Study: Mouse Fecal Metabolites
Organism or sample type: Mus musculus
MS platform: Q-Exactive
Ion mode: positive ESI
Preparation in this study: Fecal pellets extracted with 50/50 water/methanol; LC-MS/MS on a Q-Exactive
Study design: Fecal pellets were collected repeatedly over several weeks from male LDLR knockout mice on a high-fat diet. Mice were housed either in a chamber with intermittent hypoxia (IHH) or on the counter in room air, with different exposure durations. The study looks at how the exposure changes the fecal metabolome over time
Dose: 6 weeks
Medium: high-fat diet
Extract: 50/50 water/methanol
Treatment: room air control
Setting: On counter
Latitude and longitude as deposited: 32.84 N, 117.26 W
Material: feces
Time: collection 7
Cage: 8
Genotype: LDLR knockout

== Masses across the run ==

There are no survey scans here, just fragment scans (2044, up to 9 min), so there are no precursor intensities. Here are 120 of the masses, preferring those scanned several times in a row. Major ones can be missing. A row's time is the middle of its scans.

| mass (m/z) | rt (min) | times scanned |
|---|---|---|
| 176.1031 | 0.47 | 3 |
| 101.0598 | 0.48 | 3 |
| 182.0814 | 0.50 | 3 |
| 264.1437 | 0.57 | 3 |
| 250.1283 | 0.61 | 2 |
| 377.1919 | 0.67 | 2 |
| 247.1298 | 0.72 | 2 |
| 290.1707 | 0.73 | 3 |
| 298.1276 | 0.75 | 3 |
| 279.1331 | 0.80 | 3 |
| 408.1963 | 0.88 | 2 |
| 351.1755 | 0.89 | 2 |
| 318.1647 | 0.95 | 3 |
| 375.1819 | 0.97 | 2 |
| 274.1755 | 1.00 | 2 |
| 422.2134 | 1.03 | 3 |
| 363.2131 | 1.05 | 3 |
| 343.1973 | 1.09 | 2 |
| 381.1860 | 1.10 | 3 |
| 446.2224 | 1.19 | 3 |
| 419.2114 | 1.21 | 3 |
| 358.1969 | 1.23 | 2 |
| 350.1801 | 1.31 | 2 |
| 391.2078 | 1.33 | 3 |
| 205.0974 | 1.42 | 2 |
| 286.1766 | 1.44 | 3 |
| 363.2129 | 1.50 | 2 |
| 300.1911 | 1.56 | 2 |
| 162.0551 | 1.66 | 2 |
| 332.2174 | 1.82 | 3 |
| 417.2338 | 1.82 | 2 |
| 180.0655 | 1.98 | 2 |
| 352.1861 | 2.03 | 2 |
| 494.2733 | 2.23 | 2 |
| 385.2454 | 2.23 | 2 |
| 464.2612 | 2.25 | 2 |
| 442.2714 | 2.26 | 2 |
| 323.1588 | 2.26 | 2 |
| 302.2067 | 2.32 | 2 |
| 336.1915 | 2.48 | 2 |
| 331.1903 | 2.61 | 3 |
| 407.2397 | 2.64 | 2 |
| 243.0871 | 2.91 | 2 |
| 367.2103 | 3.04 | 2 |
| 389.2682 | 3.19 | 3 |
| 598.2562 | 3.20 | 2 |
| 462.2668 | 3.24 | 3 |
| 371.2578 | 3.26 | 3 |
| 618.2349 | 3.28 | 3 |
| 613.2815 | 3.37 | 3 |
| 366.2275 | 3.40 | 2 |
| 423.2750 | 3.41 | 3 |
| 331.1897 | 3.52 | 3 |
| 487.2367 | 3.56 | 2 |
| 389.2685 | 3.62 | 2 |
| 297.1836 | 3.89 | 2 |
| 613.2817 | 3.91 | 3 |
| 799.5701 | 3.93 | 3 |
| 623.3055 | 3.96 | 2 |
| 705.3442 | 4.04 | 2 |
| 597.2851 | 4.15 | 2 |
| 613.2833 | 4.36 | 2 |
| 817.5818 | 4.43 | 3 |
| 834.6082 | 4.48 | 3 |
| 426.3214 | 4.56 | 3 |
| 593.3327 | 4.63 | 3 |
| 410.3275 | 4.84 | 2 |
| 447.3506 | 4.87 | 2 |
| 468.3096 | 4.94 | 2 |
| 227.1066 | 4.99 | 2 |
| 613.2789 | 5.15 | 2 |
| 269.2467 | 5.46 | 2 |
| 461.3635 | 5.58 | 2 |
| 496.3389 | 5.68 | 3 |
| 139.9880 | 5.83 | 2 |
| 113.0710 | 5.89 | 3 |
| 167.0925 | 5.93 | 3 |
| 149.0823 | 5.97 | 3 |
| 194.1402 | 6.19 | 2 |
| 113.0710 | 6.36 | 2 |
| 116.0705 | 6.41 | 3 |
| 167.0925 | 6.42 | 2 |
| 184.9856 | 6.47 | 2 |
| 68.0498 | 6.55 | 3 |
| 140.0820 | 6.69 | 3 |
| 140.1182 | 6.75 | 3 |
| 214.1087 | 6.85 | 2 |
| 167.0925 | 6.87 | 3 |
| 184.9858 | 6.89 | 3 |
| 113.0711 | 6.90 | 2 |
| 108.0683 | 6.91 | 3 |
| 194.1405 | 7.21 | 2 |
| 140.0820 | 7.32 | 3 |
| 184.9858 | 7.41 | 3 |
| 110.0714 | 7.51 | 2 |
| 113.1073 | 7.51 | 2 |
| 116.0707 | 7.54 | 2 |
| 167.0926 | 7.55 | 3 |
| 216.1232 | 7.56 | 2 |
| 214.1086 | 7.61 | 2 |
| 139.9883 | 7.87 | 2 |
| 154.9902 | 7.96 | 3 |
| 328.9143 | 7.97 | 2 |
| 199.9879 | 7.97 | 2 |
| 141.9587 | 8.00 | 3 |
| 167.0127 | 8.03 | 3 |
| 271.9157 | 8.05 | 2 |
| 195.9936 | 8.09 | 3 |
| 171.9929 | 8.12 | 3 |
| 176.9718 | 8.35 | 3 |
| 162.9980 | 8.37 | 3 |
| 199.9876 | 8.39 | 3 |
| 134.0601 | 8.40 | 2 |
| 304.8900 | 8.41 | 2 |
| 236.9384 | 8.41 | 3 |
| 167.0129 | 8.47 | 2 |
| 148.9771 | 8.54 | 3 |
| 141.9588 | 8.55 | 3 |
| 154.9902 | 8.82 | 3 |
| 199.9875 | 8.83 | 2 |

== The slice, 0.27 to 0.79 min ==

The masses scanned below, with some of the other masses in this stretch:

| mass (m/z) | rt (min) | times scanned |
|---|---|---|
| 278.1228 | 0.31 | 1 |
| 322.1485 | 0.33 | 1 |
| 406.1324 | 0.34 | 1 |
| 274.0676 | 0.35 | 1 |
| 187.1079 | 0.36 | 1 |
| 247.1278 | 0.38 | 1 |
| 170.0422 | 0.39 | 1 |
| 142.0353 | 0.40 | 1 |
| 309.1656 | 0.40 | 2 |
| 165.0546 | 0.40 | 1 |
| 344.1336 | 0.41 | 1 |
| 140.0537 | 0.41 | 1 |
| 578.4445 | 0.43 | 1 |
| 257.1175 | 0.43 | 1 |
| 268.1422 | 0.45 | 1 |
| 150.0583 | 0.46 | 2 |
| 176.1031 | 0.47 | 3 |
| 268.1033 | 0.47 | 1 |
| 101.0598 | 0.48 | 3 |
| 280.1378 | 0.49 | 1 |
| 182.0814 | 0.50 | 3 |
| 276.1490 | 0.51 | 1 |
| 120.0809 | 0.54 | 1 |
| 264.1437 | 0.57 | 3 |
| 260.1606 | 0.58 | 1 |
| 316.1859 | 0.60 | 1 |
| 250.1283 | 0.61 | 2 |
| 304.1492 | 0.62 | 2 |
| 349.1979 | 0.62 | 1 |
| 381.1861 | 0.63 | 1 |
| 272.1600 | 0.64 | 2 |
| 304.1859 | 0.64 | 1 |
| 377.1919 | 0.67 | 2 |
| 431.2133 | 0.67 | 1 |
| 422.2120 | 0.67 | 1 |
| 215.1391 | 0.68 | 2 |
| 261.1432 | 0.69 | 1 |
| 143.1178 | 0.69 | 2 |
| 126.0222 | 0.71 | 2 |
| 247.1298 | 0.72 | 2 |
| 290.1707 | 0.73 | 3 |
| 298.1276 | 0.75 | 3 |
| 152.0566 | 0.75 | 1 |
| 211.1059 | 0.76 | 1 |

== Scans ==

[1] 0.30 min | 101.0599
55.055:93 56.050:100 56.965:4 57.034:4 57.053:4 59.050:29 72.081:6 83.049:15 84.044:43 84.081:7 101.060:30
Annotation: Composition C5H9O2+; not identified further. May be an in-source fragment.

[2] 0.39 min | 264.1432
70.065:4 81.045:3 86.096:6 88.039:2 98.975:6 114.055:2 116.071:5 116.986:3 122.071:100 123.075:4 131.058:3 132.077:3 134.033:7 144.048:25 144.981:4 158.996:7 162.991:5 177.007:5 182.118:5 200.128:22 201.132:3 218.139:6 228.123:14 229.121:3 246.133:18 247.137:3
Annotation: Composition C11H22NO6+; not identified further. A better scan would help confirm this.

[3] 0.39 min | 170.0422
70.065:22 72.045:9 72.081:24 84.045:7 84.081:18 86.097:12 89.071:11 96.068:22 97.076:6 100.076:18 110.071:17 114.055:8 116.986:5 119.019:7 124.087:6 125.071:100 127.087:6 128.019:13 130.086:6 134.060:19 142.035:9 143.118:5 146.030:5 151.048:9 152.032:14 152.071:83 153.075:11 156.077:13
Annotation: Likely formula C5H9NO4 ([M+Na]+, ion C5H9NNaO4+). Much of the strong signal is not assigned to this ion.

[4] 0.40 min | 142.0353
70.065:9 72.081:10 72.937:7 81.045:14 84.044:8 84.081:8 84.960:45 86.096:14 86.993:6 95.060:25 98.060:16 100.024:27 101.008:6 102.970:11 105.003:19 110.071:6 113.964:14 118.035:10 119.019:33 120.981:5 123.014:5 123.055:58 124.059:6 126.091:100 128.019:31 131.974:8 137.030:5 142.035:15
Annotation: Losses from the precursor: C2H2O to 100.024.

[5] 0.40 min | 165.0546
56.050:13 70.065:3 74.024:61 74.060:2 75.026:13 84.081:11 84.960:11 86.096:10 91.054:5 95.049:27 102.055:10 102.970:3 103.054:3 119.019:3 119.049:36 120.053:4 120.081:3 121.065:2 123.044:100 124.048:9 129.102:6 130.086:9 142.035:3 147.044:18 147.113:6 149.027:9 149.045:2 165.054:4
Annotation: Losses from the precursor: H2O to 147.044, C2H2O to 123.044, CH2O2 to 119.049. Fragments with one fitting formula: 102.055 C4H8NO2+, 86.096 C5H12N+, 56.050 C3H6N+.

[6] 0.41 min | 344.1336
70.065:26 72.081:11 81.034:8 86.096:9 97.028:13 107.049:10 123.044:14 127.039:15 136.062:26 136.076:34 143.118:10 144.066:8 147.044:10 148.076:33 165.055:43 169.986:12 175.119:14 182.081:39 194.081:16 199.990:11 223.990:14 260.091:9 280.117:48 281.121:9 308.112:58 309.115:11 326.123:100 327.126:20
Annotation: [M+H]+ of C15H21NO8; probably N-Fructosyl tyrosine, O=C(O)C(Cc1ccc(O)cc1)NCC1(O)OC(CO)C(O)C1O or a near isomer. Confidence 0.88. Class: Carboxylic acids and derivatives.
Ranked candidates for C15H21NO8 [M+H]+: N-Fructosyl tyrosine, O=C(O)C(Cc1ccc(O)cc1)NCC1(O)OC(CO)C(O)C1O 27%; N-(1-deoxy-fructopyranos-1-yl)-tyrosine betaine, O=C(O)C(Cc1ccc(O)cc1)NCC1(O)OCC(O)C(O)C1O 15%; O=C(O)C(Cc1ccc(O)cc1)NCC(=O)C(O)C(O)C(O)CO 3%; not listed 55%
Peak assignments: 326.123 C15H20NO7+ loss of H2O; 308.112 C15H18NO6+ loss of 2 H2O; 280.117 C14H18NO5+ loss of CH2O2 + H2O; 260.091 C14H14NO4+; 194.081 C10H12NO3+ loss of C5H10O5; 182.081 C9H12NO3+ loss of C6H10O5; 165.055 C9H9O3+ loss of C6H13NO5; 148.076 C9H10NO+ loss of C6H12O7; 147.044 C9H7O2+ loss of C6H15NO6; 144.066 C6H10NO3+; 136.076 C8H10NO+; 127.039 C6H7O3+; 123.044 C7H7O2+; 107.049 C7H7O+; 97.028 C5H5O2+; 86.096 C5H12N+; 81.034 C5H5O+; 72.081 C4H10N+; 70.065 C4H8N+

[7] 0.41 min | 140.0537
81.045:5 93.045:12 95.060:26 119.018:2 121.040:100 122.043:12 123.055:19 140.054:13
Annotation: [M+H]+ of C6H6N2O2, probably Urocanic acid, O=C(O)C=Cc1cnc[nH]1. What was isolated is the M+1 isotope of that ion. Confidence 0.75.

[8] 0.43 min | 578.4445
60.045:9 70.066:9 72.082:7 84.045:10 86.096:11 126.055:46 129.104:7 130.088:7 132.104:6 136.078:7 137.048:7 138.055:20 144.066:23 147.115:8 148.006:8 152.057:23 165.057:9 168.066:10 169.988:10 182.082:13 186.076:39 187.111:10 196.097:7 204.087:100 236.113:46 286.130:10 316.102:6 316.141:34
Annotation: Fragments with one fitting formula: 144.066 C6H10NO3+, 86.096 C5H12N+, 84.045 C4H6NO+, 72.082 C4H10N+, 70.066 C4H8N+, 60.045 C2H6NO+.

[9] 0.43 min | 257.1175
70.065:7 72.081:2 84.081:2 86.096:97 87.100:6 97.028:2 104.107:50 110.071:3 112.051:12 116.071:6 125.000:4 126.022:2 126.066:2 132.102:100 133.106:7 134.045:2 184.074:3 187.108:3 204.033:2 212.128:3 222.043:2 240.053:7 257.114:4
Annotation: Fragments with one fitting formula: 104.107 C5H14NO+, 86.096 C5H12N+, 70.065 C4H8N+. Possible markers: 104.107 (choline).

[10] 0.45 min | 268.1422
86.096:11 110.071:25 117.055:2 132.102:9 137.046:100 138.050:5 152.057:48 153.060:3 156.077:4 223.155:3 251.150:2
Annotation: Likely formula C11H17N5O3 ([M+H]+, ion C11H18N5O3+). A better scan would help confirm this. Confidence 0.73.
Peak assignments: 152.057 C5H6N5O+ loss of C6H12O2; 137.046 C5H5N4O+ loss of C6H13NO2; 132.102 C6H14NO2+ loss of C5H4N4O; 110.071 C5H8N3+ loss of C6H10N2O3; 86.096 C5H12N+ loss of C6H6N4O3

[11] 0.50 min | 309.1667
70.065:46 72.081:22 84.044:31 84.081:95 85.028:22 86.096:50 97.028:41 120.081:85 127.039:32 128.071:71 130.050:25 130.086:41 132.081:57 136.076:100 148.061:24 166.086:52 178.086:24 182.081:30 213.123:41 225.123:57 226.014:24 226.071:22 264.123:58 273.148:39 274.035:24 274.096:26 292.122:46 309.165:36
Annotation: Likely formula C12H24N2O7 ([M+H]+, ion C12H25N2O7+). Confidence 0.73.
Ranked candidates for C12H24N2O7 [M+H]+: fructosyl-lysine, NC(CCCCNCC(=O)C(O)C(O)C(O)CO)C(=O)O 18%; not listed 82%
Peak assignments: 309.165 C12H25N2O7+ (precursor); 225.123 C11H17N2O3+; 213.123 C10H17N2O3+; 182.081 C9H12NO3+; 178.086 C10H12NO2+; 166.086 C9H12NO2+; 148.061 C5H10NO4+ loss of C7H15NO3; 136.076 C8H10NO+; 132.081 C9H10N+; 130.086 C6H12NO2+ loss of C6H13NO5; 130.050 C5H8NO3+ loss of C7H17NO4; 128.071 C6H10NO2+ loss of C6H15NO5; 127.039 C6H7O3+; 120.081 C8H10N+; 97.028 C5H5O2+; 86.096 C5H12N+; 85.028 C4H5O2+; 84.081 C5H10N+; 84.044 C4H6NO+; 72.081 C4H10N+; 70.065 C4H8N+

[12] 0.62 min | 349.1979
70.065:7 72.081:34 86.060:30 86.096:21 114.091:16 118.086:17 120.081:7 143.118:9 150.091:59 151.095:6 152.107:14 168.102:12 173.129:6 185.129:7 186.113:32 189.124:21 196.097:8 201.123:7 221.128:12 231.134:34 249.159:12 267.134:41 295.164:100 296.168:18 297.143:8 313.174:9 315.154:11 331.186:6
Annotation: Likely formula C15H28N2O7 ([M+H]+, ion C15H29N2O7+). Confidence 0.89.
Peak assignments: 331.186 C15H27N2O6+ loss of H2O; 315.154 C14H23N2O6+; 313.174 C15H25N2O5+ loss of 2 H2O; 297.143 C14H21N2O5+; 295.164 C15H23N2O4+ loss of 3 H2O; 267.134 C13H19N2O4+; 249.159 C14H21N2O2+; 231.134 C10H19N2O4+ loss of C5H10O3; 221.128 C12H17N2O2+; 201.123 C9H17N2O3+ loss of C6H12O4; 189.124 C8H17N2O3+ loss of C7H12O4; 186.113 C9H16NO3+ loss of C6H13NO4; 185.129 C9H17N2O2+ loss of C6H12O5; 173.129 C8H17N2O2+ loss of C7H12O5; 168.102 C9H14NO2+ loss of C6H15NO5; 152.107 C9H14NO+ loss of C6H15NO6; 150.091 C9H12NO+; 143.118 C7H15N2O+; 120.081 C8H10N+; 118.086 C5H12NO2+; 114.091 C6H12NO+; 86.096 C5H12N+; 86.060 C4H8NO+; 72.081 C4H10N+; 70.065 C4H8N+

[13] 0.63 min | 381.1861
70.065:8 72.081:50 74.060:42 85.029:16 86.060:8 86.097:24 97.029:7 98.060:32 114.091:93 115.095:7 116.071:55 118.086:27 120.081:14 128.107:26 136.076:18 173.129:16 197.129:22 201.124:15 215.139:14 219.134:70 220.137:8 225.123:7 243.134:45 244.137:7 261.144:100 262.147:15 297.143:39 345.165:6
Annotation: Likely formula C15H28N2O9 ([M+H]+, ion C15H29N2O9+). Confidence 0.84.
Peak assignments: 345.165 C15H25N2O7+ loss of 2 H2O; 297.143 C14H21N2O5+; 261.144 C11H21N2O5+ loss of C4H8O4; 243.134 C11H19N2O4+ loss of C4H10O5; 219.134 C9H19N2O4+ loss of C6H10O5; 215.139 C10H19N2O3+ loss of C5H10O6; 201.124 C9H17N2O3+ loss of C6H12O6; 197.129 C10H17N2O2+ loss of C5H12O7; 173.129 C8H17N2O2+; 136.076 C8H10NO+; 128.107 C7H14NO+; 120.081 C8H10N+; 118.086 C5H12NO2+; 116.071 C5H10NO2+; 114.091 C6H12NO+; 98.060 C5H8NO+; 97.029 C5H5O2+; 86.097 C5H12N+; 86.060 C4H8NO+; 85.029 C4H5O2+; 74.060 C3H8NO+; 72.081 C4H10N+; 70.065 C4H8N+

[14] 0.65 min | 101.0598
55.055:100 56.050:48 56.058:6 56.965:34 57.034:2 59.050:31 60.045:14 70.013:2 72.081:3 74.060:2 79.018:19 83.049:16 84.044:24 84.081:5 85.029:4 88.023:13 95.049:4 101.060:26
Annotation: Composition C5H9O2+; not identified further. May be an in-source fragment.

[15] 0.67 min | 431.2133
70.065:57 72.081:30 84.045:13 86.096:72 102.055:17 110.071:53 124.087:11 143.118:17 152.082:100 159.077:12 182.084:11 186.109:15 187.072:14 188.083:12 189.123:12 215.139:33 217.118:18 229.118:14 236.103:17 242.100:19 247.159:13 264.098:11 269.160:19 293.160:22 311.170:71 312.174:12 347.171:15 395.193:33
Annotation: Best ion formula, uncertain: C18H31N4O8+. This spectrum alone may not be enough to confirm it. Confidence 0.65.
Peak assignments: 395.193 C18H27N4O6+ loss of 2 H2O; 264.098 C14H16O5+•; 236.103 C11H14N3O3+ loss of C7H17NO5; 229.118 C10H17N2O4+; 217.118 C9H17N2O4+; 215.139 C10H19N2O3+; 189.123 C8H17N2O3+; 188.083 C10H10N3O+; 187.072 C7H11N2O4+; 182.084 C12H10N2+•; 159.077 C6H11N2O3+; 152.082 C7H10N3O+; 143.118 C7H15N2O+; 124.087 C6H10N3+; 110.071 C5H8N3+; 102.055 C4H8NO2+; 86.096 C5H12N+; 84.045 C4H6NO+; 72.081 C4H10N+; 70.065 C4H8N+

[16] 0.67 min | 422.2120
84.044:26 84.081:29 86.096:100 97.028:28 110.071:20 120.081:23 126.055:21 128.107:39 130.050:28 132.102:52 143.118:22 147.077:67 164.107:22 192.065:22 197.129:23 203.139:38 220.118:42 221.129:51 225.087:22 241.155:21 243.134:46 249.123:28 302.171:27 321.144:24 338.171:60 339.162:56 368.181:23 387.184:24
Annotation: Losses from the precursor: 3 H2O to 368.181. Fragments with one fitting formula: 130.050 C5H8NO3+, 120.081 C8H10N+, 86.096 C5H12N+, 84.081 C5H10N+, 84.044 C4H6NO+. Possible markers: 120.081 (phenylalanine immonium), 86.096 (leucine or isoleucine immonium), 84.081 (lysine or pipecolate immonium).

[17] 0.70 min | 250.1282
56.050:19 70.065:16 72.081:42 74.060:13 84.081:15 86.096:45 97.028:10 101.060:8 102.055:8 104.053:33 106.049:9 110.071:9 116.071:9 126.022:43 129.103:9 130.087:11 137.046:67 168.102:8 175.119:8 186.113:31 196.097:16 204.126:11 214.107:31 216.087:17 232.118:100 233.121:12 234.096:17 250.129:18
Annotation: Likely formula C10H19NO6 ([M+H]+, ion C10H20NO6+). Confidence 0.89.
Ranked candidates for C10H19NO6 [M+H]+: CC(C)C(NCC(=O)C(O)C(O)CO)C(=O)O 8%; Conagenin, CC(O)C(C)C(O)C(=O)NC(C)(CO)C(=O)O 5%; not listed 87%
Peak assignments: 250.129 C10H20NO6+ (precursor); 234.096 C9H16NO6+ loss of CH4; 232.118 C10H18NO5+ loss of H2O; 216.087 C9H14NO5+; 214.107 C10H16NO4+ loss of 2 H2O; 196.097 C10H14NO3+ loss of 3 H2O; 186.113 C9H16NO3+ loss of CH2O2 + H2O; 168.102 C9H14NO2+; 137.046 C7H7NO2+•; 130.087 C6H12NO2+ loss of C4H8O4; 116.071 C5H10NO2+ loss of C5H10O4; 106.049 C3H8NO3+ loss of C7H12O3; 102.055 C4H8NO2+ loss of C6H12O4; 101.060 C5H9O2+ loss of C5H11NO4; 97.028 C5H5O2+; 86.096 C5H12N+ loss of C5H8O6; 84.081 C5H10N+ loss of C5H10O6; 74.060 C3H8NO+ loss of C7H12O5; 72.081 C4H10N+ loss of C6H10O6; 70.065 C4H8N+ loss of C6H12O6; 56.050 C3H6N+ loss of C7H14O6

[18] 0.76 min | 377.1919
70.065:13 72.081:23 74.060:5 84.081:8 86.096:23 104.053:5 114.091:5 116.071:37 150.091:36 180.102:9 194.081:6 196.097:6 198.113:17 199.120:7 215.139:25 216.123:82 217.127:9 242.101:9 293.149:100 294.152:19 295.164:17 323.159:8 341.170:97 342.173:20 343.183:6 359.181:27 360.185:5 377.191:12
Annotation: Likely formula C16H28N2O8 ([M+H]+, ion C16H29N2O8+). Confidence 0.89. Class: Carboxylic acids and derivatives.
Ranked candidates for C16H28N2O8 [M+H]+: CC(C)C(NCC(=O)C(O)C(O)C(O)CO)C(=O)N1CCCC1C(=O)O (in silico) 9%; CC(C)C(NCC1(O)OC(CO)C(O)C1O)C(=O)N1CCCC1C(=O)O (in silico) 5%; not listed 86%
Peak assignments: 377.191 C16H29N2O8+ (precursor); 359.181 C16H27N2O7+ loss of H2O; 341.170 C16H25N2O6+ loss of 2 H2O; 323.159 C16H23N2O5+ loss of 3 H2O; 295.164 C15H23N2O4+; 293.149 C15H21N2O4+; 242.101 C11H16NO5+ loss of C5H13NO3; 216.123 C10H18NO4+ loss of C6H11NO4; 215.139 C10H19N2O3+ loss of C6H10O5; 198.113 C10H16NO3+ loss of C6H13NO5; 196.097 C10H14NO3+ loss of C6H15NO5; 194.081 C10H12NO3+; 180.102 C10H14NO2+ loss of C6H15NO6; 150.091 C9H12NO+; 116.071 C5H10NO2+; 114.091 C6H12NO+; 86.096 C5H12N+; 84.081 C5H10N+; 74.060 C3H8NO+; 72.081 C4H10N+; 70.065 C4H8N+

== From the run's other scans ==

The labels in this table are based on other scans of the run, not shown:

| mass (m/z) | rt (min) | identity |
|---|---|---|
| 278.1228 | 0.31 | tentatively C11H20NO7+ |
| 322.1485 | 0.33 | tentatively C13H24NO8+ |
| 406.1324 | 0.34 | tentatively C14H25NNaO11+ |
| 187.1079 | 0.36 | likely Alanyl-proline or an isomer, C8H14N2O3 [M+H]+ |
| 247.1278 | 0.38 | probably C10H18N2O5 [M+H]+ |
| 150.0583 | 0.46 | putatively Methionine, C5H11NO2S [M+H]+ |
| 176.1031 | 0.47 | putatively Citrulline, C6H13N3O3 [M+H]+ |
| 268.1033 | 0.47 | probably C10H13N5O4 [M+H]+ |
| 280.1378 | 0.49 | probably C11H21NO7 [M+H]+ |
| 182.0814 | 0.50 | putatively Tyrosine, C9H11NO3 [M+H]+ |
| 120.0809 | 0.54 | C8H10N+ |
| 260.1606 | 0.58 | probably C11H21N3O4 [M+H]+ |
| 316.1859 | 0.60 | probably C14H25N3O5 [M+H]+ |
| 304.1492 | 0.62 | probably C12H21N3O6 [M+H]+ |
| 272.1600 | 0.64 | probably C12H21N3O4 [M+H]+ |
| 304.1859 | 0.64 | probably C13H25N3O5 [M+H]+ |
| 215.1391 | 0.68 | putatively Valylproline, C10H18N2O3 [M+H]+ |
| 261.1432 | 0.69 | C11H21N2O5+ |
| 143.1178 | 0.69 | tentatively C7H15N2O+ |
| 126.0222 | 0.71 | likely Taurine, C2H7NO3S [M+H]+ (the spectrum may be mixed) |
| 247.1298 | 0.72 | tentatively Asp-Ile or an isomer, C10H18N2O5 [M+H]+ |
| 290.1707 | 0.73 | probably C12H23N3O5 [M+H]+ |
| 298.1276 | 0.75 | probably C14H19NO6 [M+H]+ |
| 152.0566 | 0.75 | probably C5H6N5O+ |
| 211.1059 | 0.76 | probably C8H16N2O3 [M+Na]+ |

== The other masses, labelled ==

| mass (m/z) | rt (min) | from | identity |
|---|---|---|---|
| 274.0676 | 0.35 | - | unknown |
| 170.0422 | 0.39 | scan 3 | probably C5H9NO4 [M+Na]+ (the spectrum may be mixed) |
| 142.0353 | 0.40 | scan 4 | unknown |
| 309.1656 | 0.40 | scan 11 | probably C12H24N2O7 [M+H]+ |
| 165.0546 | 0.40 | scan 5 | unknown |
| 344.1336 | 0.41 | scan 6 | likely N-Fructosyl tyrosine or an isomer, C15H21NO8 [M+H]+ |
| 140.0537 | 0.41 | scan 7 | perhaps an isotope peak of C6H7N2O2+ |
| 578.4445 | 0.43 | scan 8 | unknown |
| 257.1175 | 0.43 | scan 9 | unknown |
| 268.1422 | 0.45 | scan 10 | probably C11H17N5O3 [M+H]+ |
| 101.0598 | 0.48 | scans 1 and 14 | probably C5H9O2+ |
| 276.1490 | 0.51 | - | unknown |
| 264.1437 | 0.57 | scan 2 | probably C11H22NO6+ |
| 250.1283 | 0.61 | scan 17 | probably C10H19NO6 [M+H]+ |
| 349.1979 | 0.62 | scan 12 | probably C15H28N2O7 [M+H]+ |
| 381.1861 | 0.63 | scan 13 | probably C15H28N2O9 [M+H]+ |
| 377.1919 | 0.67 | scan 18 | probably C16H28N2O8 [M+H]+ |
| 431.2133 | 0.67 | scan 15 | tentatively C18H31N4O8+ |
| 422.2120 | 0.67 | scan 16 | unknown |